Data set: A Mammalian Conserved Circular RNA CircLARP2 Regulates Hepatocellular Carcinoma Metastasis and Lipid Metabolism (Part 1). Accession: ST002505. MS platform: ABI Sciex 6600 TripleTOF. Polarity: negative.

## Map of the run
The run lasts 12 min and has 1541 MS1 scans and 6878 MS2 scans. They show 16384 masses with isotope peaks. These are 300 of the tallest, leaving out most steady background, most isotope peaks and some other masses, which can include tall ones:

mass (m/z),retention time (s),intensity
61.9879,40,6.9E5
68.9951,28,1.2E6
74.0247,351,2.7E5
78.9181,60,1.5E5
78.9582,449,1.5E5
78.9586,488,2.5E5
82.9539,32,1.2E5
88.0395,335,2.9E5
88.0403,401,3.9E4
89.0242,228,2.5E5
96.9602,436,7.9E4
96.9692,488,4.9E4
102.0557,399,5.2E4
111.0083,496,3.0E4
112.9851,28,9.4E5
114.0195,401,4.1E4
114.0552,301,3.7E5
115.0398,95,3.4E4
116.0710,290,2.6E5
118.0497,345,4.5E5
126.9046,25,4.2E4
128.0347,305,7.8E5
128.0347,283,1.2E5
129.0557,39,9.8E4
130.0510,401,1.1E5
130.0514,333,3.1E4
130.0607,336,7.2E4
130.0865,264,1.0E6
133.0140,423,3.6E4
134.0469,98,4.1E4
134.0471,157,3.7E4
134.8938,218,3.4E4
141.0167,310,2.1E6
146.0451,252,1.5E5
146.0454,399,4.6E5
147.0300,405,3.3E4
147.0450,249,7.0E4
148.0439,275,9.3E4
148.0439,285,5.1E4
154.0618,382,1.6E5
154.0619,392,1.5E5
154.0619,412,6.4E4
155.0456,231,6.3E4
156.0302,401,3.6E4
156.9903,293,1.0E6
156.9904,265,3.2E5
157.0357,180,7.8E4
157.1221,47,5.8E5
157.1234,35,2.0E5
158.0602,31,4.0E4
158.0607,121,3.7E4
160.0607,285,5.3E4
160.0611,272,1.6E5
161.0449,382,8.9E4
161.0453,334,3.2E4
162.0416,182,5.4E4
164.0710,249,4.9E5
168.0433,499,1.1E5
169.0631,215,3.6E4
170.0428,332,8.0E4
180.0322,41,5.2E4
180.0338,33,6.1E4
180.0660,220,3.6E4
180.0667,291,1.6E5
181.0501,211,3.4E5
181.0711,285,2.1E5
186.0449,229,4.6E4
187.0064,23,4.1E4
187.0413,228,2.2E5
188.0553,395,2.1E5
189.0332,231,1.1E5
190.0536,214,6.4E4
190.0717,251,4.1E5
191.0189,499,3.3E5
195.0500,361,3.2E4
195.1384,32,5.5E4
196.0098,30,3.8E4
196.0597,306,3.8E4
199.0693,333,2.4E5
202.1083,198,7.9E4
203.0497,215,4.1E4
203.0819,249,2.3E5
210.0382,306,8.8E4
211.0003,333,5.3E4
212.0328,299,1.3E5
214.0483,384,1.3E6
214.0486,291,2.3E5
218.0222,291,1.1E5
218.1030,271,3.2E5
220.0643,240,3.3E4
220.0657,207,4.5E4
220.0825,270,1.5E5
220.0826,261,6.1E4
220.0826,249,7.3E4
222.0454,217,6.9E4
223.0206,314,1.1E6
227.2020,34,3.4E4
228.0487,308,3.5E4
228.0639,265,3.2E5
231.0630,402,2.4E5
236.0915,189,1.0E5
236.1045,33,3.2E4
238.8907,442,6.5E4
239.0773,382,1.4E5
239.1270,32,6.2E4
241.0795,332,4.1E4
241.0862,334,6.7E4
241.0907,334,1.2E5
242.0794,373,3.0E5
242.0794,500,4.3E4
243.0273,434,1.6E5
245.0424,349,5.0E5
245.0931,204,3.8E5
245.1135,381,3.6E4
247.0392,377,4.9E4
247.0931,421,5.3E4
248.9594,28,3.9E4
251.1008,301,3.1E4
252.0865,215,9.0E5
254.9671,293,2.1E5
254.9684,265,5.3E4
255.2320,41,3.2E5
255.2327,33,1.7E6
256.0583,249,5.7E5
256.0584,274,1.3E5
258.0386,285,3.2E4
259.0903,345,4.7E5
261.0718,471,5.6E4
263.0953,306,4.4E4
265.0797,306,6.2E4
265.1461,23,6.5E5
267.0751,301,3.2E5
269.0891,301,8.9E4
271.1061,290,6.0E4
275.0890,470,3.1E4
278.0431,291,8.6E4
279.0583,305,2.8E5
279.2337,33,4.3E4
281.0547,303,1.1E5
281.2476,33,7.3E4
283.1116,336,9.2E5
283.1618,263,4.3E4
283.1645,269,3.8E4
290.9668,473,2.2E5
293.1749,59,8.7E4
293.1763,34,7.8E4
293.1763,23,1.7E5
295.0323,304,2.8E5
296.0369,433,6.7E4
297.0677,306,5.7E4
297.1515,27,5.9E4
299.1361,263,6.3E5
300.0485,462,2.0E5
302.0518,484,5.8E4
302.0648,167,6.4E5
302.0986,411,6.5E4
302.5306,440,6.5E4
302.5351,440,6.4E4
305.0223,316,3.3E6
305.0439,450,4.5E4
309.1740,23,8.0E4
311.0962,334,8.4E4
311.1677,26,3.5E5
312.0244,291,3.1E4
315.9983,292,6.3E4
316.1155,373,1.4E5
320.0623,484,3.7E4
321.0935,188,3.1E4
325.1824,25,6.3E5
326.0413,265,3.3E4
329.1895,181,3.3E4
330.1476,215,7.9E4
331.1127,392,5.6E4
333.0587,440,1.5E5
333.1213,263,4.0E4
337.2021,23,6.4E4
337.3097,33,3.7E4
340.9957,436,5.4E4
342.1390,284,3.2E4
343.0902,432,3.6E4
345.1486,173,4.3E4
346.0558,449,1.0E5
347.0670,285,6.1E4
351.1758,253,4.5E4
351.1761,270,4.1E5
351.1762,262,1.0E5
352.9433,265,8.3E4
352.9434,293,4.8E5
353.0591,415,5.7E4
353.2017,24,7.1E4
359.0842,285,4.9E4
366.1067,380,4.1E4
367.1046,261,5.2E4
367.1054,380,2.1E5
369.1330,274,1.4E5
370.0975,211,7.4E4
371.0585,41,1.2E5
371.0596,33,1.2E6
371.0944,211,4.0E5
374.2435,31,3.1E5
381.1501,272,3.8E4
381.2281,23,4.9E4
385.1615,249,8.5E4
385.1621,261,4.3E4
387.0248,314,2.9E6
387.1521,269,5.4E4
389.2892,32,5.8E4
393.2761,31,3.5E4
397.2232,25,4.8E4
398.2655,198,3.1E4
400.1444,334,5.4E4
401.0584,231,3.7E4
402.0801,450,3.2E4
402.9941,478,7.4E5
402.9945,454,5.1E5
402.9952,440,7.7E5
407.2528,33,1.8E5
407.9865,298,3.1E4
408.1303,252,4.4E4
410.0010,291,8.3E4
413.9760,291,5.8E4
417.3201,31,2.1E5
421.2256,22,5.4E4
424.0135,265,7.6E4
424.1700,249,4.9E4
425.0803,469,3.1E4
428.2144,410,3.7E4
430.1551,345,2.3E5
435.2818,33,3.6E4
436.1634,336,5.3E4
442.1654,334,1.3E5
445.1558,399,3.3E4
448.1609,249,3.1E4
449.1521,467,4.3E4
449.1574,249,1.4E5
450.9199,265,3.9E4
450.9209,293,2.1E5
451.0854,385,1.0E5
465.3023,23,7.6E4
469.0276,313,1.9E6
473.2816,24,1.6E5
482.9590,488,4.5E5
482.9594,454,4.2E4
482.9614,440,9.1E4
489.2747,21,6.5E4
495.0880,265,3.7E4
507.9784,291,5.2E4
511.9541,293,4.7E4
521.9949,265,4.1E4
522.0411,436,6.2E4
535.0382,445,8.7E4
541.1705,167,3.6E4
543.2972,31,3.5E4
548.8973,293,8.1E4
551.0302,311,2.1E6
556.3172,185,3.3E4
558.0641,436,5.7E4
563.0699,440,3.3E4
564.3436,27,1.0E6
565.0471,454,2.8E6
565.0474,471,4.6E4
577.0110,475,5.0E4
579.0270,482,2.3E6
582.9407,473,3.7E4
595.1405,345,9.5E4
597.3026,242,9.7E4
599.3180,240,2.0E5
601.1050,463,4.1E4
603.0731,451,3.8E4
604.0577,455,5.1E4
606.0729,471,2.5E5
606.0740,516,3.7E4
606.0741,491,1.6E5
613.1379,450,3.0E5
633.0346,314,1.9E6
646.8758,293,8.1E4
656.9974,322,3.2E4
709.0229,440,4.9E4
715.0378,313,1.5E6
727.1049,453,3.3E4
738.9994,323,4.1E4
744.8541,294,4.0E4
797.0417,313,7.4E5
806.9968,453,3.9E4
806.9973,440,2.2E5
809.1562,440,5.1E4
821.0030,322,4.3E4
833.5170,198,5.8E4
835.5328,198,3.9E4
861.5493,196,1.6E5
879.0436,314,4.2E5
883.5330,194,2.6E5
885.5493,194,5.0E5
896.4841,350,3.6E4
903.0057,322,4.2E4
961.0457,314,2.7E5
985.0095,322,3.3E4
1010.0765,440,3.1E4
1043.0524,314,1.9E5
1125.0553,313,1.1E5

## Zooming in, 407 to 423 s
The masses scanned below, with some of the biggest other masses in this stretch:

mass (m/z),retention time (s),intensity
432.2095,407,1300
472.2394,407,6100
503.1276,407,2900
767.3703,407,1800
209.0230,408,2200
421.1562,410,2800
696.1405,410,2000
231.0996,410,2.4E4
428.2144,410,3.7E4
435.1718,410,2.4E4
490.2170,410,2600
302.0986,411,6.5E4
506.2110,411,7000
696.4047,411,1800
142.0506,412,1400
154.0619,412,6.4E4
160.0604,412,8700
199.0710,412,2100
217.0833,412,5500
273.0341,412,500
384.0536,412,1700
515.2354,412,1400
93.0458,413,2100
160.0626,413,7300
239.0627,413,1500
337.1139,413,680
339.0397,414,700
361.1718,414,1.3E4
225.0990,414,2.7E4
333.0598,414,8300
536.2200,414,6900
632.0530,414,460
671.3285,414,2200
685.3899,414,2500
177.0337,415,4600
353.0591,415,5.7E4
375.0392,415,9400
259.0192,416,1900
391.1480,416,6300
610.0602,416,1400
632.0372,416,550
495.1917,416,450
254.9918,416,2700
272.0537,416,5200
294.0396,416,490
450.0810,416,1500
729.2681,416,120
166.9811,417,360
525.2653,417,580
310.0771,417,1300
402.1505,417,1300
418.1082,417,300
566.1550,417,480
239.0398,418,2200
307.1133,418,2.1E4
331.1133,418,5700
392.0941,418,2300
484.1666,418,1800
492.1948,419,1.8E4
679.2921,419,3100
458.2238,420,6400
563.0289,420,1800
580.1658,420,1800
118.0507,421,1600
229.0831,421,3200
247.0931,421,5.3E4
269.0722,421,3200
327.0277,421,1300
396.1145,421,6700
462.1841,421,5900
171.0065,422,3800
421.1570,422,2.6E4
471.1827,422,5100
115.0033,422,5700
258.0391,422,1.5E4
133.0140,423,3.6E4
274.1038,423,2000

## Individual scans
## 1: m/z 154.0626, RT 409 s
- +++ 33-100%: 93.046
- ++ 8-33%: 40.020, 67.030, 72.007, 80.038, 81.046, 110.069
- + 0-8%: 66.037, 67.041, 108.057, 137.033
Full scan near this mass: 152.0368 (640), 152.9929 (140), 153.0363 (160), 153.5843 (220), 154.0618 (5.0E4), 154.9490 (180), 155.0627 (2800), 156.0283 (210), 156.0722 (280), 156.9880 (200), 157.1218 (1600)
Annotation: [M-H]-, C6H9N3O2, NC(Cc1cnc[nH]1)C(=O)O, histidine [level 2].
Peak formulas, by exact mass:
- 108.057 C5H6N3- loss of CH2O2
- 93.046 C5H5N2- loss of CH3NO2
- 81.046 C4H5N2- loss of C2H3NO2
- 67.030 C3H3N2- loss of C3H5NO2

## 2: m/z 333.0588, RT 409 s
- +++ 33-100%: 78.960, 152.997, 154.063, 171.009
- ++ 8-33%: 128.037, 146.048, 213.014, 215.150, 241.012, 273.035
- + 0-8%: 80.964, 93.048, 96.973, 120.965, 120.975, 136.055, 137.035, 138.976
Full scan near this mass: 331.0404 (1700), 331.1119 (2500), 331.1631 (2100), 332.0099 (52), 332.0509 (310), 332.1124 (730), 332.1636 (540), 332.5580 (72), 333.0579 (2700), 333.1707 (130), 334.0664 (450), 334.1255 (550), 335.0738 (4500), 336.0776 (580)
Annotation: The ion is C9H18O11P-.
Peak formulas, by exact mass:
- 241.012 C6H10O8P- loss of C3H8O3
- 152.997 C3H6O5P- loss of C6H12O6
- 78.960 O3P-

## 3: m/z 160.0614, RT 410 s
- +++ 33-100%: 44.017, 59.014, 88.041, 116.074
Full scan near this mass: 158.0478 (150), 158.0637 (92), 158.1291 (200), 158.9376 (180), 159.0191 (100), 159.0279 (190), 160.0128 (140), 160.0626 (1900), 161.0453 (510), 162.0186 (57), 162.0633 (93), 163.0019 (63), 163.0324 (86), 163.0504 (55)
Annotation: C6H10NO4-; most likely C6H11NO4 as [M-H]-. No structure assigned.

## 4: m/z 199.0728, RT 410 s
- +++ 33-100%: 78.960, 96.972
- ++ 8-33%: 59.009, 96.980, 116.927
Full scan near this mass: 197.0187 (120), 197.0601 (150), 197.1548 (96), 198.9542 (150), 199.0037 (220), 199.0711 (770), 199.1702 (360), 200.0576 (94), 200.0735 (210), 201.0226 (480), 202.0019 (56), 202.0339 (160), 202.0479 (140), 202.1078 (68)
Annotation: Likely inorganic or metal-containing ion. The spectrum may be mixed.

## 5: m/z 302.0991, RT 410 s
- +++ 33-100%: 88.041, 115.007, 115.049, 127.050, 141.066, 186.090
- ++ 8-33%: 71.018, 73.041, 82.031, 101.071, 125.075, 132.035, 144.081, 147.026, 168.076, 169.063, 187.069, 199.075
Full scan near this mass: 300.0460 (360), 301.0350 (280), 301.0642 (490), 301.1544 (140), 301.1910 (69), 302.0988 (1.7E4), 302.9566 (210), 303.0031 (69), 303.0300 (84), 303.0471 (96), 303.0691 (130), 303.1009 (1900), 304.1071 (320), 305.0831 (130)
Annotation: C11H16N3O7-; most likely C11H17N3O7 as [M-H]-. No structure assigned.
Structure candidates for C11H17N3O7 [M-H]-, most likely first:
- CC(=O)NC(CCC(N)=O)C(=O)NC(CC(=O)O)C(=O)O (in silico) (21%)
- other (79%)
Peak formulas, by exact mass:
- 169.063 C7H9N2O3- loss of C4H7NO4
- 168.076 C7H10N3O2- loss of C4H6O5
- 144.081 C10H10N- loss of CH6N2O7
- 141.066 C6H9N2O2- loss of C5H7NO5
- 127.050 C5H7N2O2- loss of C6H9NO5
- 101.071 C4H9N2O-
- 88.041 C3H6NO2-
- 82.031 C4H4NO-
- 73.041 C2H5N2O-

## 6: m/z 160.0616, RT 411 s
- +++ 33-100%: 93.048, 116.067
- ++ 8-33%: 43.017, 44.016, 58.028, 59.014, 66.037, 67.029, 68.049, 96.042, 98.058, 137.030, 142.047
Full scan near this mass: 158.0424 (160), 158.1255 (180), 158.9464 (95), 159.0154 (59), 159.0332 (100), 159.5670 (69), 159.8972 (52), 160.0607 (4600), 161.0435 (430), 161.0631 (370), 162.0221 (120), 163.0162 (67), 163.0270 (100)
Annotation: Tentative composition C6H10NO4-. Some main peaks are unassigned, so the spectrum may be mixed.

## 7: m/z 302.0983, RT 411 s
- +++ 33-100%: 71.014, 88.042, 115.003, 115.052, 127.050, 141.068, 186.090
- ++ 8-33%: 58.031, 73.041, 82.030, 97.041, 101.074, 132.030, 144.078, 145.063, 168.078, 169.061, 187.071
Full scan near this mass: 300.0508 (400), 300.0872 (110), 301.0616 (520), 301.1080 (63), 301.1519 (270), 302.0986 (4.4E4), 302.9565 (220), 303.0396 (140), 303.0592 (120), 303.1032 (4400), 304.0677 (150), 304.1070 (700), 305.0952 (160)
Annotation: C11H16N3O7-; most likely C11H17N3O7 as [M-H]-. No structure assigned. Likely class: Carboxylic acids and derivatives.
Structure candidates for C11H17N3O7 [M-H]-, most likely first:
- CC(=O)NC(CCC(N)=O)C(=O)NC(CC(=O)O)C(=O)O (in silico) (21%)
- other (79%)
Peak formulas, by exact mass:
- 187.071 C7H11N2O4- loss of C4H5NO3
- 169.061 C7H9N2O3- loss of C4H7NO4
- 168.078 C7H10N3O2- loss of C4H6O5
- 145.063 C5H9N2O3- loss of C6H7NO4
- 144.078 C5H10N3O2- loss of C6H6O5
- 141.068 C6H9N2O2- loss of C5H7NO5
- 132.030 C4H6NO4- loss of C7H10N2O3
- 127.050 C5H7N2O2- loss of C6H9NO5
- 115.052 C4H7N2O2- loss of C7H9NO5
- 115.003 C4H3O4- loss of C7H13N3O3
- 97.041 C4H5N2O-
- 82.030 C4H4NO-
- 73.041 C2H5N2O-
- 71.014 C3H3O2-
- 58.031 C2H4NO-

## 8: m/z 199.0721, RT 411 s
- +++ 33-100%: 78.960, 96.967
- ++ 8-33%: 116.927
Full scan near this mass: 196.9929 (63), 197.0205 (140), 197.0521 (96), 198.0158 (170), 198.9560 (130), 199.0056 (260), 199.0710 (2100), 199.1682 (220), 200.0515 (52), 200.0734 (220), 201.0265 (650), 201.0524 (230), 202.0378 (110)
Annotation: Likely inorganic or metal-containing ion.

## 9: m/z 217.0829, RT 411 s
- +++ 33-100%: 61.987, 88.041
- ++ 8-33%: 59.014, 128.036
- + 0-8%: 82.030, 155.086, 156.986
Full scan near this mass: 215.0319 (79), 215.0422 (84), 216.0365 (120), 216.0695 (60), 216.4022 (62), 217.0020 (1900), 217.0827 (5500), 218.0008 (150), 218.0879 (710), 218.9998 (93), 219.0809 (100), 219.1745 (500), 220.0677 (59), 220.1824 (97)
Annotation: The ion is C8H13N2O5-.
Peak formulas, by exact mass:
- 128.036 C5H6NO3- loss of C3H7NO2
- 88.041 C3H6NO2- loss of C5H7NO3
- 82.030 C4H4NO- loss of C4H9NO4
- 59.014 C2H3O2- loss of C6H10N2O3

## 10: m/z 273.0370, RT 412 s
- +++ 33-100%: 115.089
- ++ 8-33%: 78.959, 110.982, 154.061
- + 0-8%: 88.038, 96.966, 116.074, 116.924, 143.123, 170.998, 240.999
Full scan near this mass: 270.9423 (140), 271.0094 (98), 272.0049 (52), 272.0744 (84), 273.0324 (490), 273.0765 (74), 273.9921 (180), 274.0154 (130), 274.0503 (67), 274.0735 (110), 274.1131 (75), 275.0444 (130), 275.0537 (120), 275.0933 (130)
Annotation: C7H14O9P-; most likely C7H15O9P as [M-H]-. No structure assigned. Some main peaks are unassigned, so the spectrum may be mixed.

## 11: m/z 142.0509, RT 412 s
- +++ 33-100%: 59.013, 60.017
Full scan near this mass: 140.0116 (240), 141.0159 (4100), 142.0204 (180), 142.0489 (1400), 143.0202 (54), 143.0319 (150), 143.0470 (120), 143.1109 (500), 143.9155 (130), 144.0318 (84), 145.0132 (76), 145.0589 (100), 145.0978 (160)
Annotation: C6H8NO3-; most likely C6H9NO3 as [M-H]-. No structure assigned. Some main peaks are unassigned, so the spectrum may be mixed.

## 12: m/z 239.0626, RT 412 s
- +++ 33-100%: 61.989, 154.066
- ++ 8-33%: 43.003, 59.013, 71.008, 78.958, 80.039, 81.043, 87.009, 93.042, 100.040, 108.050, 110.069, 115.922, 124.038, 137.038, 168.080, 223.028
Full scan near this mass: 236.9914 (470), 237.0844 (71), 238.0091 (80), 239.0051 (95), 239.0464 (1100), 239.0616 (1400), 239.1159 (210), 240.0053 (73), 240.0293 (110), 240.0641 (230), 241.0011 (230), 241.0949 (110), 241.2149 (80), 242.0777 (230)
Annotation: Tentative composition C8H12N2NaO5-. This ion alone may not settle the call. Some main peaks are unassigned, so the spectrum may be mixed. The spectrum may be mixed.

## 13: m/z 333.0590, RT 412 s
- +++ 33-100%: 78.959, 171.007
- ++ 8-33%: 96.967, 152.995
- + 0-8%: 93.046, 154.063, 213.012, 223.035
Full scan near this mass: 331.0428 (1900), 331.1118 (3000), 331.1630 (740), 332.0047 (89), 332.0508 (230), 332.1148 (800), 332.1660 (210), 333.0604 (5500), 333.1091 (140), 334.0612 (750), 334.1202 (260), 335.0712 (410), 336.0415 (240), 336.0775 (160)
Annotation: C9H18O11P-; most likely C9H19O11P as [M-H]-. No structure assigned.
Structure candidates for C9H19O11P [M-H]-, most likely first:
- Glycerylphosphoinositol, O=P(O)(OCC(O)CO)OC1C(O)C(O)C(O)C(O)C1O (10%)
- O=P(O)(OCC(O)CO)OC1OC(CO)C(O)C(O)C1O (3%)
- other (87%)
Peak formulas, by exact mass:
- 171.007 C3H8O6P- loss of C6H10O5
- 152.995 C3H6O5P- loss of C6H12O6
- 78.959 O3P-

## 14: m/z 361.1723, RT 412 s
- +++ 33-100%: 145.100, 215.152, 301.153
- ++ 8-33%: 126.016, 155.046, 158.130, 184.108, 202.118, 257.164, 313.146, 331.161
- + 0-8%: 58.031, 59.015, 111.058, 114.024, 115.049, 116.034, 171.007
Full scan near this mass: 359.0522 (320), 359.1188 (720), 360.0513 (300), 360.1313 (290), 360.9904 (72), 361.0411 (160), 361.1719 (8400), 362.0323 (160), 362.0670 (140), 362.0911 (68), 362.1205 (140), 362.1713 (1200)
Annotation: Tentative composition C14H25N4O7-.
Peak formulas, by exact mass:
- 331.161 C13H23N4O6- loss of CH2O
- 301.153 C12H21N4O5- loss of C2H4O2
- 215.152 C9H19N4O2- loss of C5H6O5
- 202.118 C8H16N3O3- loss of C6H9NO4
- 184.108 C8H14N3O2- loss of C6H11NO5
- 158.130 C7H16N3O-
- 155.046 C6H7N2O3-
- 116.034 C4H6NO3-
- 111.058 C5H7N2O-
- 59.015 C2H3O2-
- 58.031 C2H4NO-

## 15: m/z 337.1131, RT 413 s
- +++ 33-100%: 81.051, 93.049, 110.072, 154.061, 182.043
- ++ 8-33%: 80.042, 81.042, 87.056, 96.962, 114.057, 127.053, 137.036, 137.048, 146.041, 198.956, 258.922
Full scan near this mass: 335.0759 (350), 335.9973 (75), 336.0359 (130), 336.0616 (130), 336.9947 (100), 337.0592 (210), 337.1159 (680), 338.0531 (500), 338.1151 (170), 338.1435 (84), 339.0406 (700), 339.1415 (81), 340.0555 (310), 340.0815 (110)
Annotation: Tentative composition C13H21O10-. This ion alone may not settle the call. Some main peaks are unassigned, so the spectrum may be mixed.

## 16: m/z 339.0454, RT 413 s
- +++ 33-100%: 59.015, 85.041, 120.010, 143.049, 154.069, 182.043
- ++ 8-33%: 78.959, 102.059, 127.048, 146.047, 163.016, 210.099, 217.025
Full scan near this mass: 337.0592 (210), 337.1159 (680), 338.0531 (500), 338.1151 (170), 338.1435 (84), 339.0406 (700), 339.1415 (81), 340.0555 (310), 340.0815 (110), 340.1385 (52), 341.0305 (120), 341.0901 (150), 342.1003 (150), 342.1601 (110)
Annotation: Small ions: 85.041 C3H5N2O-, 59.015 C2H3O2-. No confident formula. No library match.

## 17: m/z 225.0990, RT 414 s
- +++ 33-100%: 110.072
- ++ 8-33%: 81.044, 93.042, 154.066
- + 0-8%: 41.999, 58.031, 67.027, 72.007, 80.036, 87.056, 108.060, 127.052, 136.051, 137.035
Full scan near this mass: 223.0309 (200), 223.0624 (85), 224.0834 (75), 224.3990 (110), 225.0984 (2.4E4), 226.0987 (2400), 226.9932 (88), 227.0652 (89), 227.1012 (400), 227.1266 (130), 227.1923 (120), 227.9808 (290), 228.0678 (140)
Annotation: The ion is C9H13N4O3-. Likely class: Carboxylic acids and derivatives.
Peak formulas, by exact mass:
- 137.035 C6H5N2O2- loss of C3H8N2O
- 127.052 C5H7N2O2- loss of C4H6N2O
- 110.072 C5H8N3- loss of C4H5NO3
- 80.036 CH6NO3- loss of C8H7N3
- 58.031 C2H4NO- loss of C7H9N3O2
- 41.999 CNO- loss of C8H13N3O2

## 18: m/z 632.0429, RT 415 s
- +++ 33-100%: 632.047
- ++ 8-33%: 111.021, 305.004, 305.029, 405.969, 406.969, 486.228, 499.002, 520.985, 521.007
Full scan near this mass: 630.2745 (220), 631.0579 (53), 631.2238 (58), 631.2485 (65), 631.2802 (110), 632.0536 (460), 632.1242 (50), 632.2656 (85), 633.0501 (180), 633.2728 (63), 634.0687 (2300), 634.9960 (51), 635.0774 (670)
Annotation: Tentative composition C18H21N5NaO15P2-. This ion alone may not settle the call.

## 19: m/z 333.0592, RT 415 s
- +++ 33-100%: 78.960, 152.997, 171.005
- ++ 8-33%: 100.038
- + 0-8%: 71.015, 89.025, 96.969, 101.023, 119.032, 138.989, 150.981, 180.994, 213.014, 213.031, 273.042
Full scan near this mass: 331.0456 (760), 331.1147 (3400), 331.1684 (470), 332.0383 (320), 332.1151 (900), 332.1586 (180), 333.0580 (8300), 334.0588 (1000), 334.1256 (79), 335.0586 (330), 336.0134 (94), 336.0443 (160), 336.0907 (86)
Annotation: C9H18O11P-; most likely C9H19O11P as [M-H]-. No structure assigned.
Structure candidates for C9H19O11P [M-H]-, most likely first:
- Glycerylphosphoinositol, O=P(O)(OCC(O)CO)OC1C(O)C(O)C(O)C(O)C1O (10%)
- O=P(O)(OCC(O)CO)OC1OC(CO)C(O)C(O)C1O (3%)
- other (87%)
Peak formulas, by exact mass:
- 171.005 C3H8O6P- loss of C6H10O5
- 152.997 C3H6O5P- loss of C6H12O6
- 96.969 H2O4P-
- 78.960 O3P-

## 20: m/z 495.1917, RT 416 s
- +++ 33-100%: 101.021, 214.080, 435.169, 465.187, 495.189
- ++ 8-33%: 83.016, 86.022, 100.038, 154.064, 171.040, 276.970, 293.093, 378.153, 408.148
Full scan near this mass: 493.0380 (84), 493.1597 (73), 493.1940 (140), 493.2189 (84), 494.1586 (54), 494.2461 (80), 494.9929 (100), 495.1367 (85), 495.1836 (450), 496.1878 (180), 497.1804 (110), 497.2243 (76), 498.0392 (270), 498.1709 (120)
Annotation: Tentative composition C18H31N4O12-. This ion alone may not settle the call.
Peak formulas, by exact mass:
- 495.189 precursor
- 465.187 C17H29N4O11- loss of CH2O
- 435.169 C16H27N4O10- loss of C2H4O2
- 408.148 C16H26NO11- loss of C2H5N3O
- 378.153 C14H24N3O9- loss of C4H7NO3
- 293.093 C5H17N4O10-
- 171.040 C6H7N2O4-

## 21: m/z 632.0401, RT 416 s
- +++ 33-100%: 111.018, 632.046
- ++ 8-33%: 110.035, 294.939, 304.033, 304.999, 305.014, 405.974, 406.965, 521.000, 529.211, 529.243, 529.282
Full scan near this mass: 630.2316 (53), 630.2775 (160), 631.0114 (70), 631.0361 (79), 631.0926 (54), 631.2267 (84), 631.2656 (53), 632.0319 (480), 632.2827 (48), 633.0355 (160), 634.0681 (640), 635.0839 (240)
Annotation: Tentative composition C18H21N5NaO15P2-. This ion alone may not settle the call.
Peak formulas, by exact mass:
- 632.046 precursor
- 111.018 C2H4N2NaO2-
- 110.035 C4H4N3O-

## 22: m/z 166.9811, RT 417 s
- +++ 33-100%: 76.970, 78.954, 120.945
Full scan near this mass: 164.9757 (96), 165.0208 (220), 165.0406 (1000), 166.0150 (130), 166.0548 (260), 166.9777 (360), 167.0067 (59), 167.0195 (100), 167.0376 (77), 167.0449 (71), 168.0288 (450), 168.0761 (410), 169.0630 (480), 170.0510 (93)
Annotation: Tentative composition C7H3O3S-. Some main peaks are unassigned, so the spectrum may be mixed.

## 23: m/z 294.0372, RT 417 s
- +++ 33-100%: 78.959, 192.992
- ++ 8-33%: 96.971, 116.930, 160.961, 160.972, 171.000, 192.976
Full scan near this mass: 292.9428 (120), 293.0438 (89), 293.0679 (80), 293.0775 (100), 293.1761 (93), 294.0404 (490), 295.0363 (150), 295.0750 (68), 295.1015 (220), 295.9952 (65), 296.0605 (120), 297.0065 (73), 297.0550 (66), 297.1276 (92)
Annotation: C7H14NNaO8P-; most likely C7H16NO8P as [M+Na-2H]-. No structure assigned. This ion alone may not settle the call.
Peak formulas, by exact mass:
- 192.992 C5H6O6P-
- 160.961 C2H3NaO5P- loss of C5H11NO3
- 78.959 O3P-

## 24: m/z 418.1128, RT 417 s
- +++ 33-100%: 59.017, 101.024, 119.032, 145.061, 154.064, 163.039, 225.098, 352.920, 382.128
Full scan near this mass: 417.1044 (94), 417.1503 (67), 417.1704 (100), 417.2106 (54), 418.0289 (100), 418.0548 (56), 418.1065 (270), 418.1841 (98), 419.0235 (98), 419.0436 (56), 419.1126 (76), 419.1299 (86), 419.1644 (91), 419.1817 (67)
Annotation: Tentative composition C14H25ClNO11-. Some main peaks are unassigned, so the spectrum may be mixed.

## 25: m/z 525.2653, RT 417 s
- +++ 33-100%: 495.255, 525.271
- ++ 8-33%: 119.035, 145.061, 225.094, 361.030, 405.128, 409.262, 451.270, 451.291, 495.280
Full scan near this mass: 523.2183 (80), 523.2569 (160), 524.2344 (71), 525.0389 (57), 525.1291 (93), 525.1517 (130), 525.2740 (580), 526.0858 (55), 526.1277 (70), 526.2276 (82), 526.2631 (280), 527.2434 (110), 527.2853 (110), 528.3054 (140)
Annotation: Neutral losses: CH2O to 495.255. Small ions: 145.061 C5H9N2O3-. No confident formula. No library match.

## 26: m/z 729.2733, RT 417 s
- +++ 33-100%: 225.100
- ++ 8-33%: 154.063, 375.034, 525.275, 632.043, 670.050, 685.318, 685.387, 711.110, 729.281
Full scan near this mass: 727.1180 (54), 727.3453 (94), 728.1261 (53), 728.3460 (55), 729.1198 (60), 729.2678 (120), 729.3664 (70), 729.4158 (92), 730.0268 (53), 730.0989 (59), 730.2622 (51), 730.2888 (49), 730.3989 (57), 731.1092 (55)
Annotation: Ranked ion formulas (unconfirmed): C37H45O15- 0.13. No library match. The spectrum may be mixed.

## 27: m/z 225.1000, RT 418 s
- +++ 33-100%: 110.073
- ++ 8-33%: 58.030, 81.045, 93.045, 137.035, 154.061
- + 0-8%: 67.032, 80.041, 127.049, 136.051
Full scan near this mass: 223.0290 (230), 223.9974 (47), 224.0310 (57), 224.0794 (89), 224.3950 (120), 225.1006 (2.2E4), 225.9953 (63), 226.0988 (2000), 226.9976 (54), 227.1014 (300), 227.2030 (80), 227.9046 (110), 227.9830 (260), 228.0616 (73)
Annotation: Neutral formula C9H14N4O3 ([M-H]-); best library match Carnosine, SMILES NCCC(=O)NC(Cc1c[nH]cn1)C(=O)O.
Peak formulas, by exact mass:
- 154.061 C6H8N3O2- loss of C3H5NO
- 137.035 C6H5N2O2- loss of C3H8N2O
- 136.051 C6H6N3O- loss of C3H7NO2
- 93.045 C5H5N2- loss of C4H8N2O3
- 81.045 C4H5N2- loss of C5H8N2O3
- 58.030 C2H4NO- loss of C7H9N3O2

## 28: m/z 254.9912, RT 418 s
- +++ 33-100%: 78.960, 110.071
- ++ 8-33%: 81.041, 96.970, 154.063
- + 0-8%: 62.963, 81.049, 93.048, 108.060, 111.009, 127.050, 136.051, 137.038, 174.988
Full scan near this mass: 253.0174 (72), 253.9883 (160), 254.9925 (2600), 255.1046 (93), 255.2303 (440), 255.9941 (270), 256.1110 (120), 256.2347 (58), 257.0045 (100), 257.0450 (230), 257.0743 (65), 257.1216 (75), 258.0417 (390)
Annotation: C6H8O9P-; most likely C6H9O9P as [M-H]-. No structure assigned.
Peak formulas, by exact mass:
- 96.970 H2O4P- loss of C6H6O5
- 78.960 O3P- loss of C6H8O6

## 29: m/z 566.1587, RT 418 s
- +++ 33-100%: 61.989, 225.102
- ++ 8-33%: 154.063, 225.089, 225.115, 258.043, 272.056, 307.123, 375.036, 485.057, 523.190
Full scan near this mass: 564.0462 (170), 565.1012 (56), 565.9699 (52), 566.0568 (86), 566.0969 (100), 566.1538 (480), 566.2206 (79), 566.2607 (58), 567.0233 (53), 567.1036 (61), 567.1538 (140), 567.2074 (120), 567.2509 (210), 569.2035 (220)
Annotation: No confident formula. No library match.

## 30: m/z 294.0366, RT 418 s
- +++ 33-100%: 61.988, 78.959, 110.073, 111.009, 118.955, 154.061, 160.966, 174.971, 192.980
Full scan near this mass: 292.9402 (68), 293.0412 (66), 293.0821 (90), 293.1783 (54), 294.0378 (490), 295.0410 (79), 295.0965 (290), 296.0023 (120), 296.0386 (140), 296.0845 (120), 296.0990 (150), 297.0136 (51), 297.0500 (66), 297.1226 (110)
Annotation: The ion is C7H14NNaO8P-. This ion alone may not settle the call.
Peak formulas, by exact mass:
- 118.955 C2O4P-
- 111.009 C5H3O3-
- 78.959 O3P-

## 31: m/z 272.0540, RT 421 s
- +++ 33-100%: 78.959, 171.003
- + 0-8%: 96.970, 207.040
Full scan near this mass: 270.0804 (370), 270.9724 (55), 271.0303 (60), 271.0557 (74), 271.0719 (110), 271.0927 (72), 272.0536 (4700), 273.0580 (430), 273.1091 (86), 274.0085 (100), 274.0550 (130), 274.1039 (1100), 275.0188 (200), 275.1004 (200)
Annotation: C7H15NO8P-; most likely C7H16NO8P as [M-H]-. No structure assigned.
Peak formulas, by exact mass:
- 96.970 H2O4P- loss of C7H13NO4
- 78.959 O3P- loss of C7H15NO5

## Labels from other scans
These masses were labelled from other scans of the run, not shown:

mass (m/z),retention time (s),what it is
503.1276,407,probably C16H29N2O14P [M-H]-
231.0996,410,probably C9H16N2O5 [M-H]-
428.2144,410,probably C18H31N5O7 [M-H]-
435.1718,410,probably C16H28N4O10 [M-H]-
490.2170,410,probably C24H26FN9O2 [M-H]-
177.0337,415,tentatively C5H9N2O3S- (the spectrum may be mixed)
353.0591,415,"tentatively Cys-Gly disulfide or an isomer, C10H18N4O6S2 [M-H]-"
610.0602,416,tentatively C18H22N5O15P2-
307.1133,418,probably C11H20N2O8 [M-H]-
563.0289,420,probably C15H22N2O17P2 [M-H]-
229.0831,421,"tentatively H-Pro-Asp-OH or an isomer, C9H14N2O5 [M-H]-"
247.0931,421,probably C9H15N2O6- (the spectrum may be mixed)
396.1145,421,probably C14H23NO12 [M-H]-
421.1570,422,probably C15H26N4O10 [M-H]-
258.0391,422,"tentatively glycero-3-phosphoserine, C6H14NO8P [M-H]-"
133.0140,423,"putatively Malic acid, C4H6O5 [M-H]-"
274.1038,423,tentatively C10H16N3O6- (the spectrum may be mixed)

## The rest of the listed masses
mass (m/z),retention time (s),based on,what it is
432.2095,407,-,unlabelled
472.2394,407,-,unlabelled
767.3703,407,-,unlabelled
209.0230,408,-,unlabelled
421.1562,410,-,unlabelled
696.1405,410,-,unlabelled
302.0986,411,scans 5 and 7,probably C11H17N3O7 [M-H]-
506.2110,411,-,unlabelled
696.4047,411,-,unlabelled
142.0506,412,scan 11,probably C6H9NO3 [M-H]- (the spectrum may be mixed)
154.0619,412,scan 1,"putatively histidine, C6H9N3O2 [M-H]-"
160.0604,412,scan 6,tentatively C6H10NO4- (the spectrum may be mixed)
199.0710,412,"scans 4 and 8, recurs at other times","probably an inorganic or metal-containing ion (perhaps background, or a peak's tail)"
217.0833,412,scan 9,C8H13N2O5-
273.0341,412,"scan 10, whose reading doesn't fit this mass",unlabelled
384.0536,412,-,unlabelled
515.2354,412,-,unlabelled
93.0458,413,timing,probably an in-source fragment of the molecule that gives 154.0619 (putatively histidine)
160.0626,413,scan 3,probably C6H11NO4 [M-H]-
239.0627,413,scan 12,tentatively C8H12N2NaO5- (the spectrum may be mixed)
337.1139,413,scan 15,tentatively C13H21O10- (the spectrum may be mixed)
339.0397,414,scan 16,unlabelled
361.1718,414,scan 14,tentatively C14H25N4O7-
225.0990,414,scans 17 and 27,"putatively Carnosine, C9H14N4O3 [M-H]-"
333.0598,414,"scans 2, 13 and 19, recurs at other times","probably C9H19O11P [M-H]- (perhaps background, or a peak's tail)"
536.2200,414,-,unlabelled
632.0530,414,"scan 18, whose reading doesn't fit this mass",unlabelled
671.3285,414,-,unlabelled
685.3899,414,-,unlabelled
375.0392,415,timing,probably [M+Na-2H]- of the molecule that gives 353.0591 (tentatively Cys-Gly disulfide or an isomer)
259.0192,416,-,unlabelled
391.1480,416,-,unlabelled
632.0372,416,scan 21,tentatively C18H21N5NaO15P2-
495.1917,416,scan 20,tentatively C18H31N4O12-
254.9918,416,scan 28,probably C6H9O9P [M-H]-
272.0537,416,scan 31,probably C7H16NO8P [M-H]-
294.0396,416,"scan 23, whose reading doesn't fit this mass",unlabelled
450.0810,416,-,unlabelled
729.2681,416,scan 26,unlabelled
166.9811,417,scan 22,tentatively C7H3O3S- (the spectrum may be mixed)
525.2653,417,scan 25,unlabelled
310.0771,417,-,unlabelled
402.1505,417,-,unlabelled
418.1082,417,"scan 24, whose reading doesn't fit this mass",unlabelled
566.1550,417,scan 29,unlabelled
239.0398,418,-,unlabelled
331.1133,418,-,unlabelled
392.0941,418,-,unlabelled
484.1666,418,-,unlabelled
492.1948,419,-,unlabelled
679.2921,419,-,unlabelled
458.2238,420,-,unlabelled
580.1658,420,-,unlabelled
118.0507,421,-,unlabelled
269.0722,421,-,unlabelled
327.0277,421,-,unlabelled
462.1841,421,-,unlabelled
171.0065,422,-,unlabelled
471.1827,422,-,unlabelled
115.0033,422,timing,probably [M-H-H2O]- of the molecule that gives 133.0140 (putatively Malic acid)

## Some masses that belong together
- At 412 s, 2 masses probably come from one molecule, putatively histidine (C6H9N3O2): 154.0619 [M-H]- and 93.0458 fragment.
- At 415 s, 2 masses probably come from one molecule, tentatively Cys-Gly disulfide or an isomer (C10H18N4O6S2): 353.0591 [M-H]- and 375.0392 [M+Na-2H]-.
- At 423 s, 2 masses probably come from one molecule, putatively Malic acid (C4H6O5): 133.0140 [M-H]- and 115.0033 [M-H-H2O]-.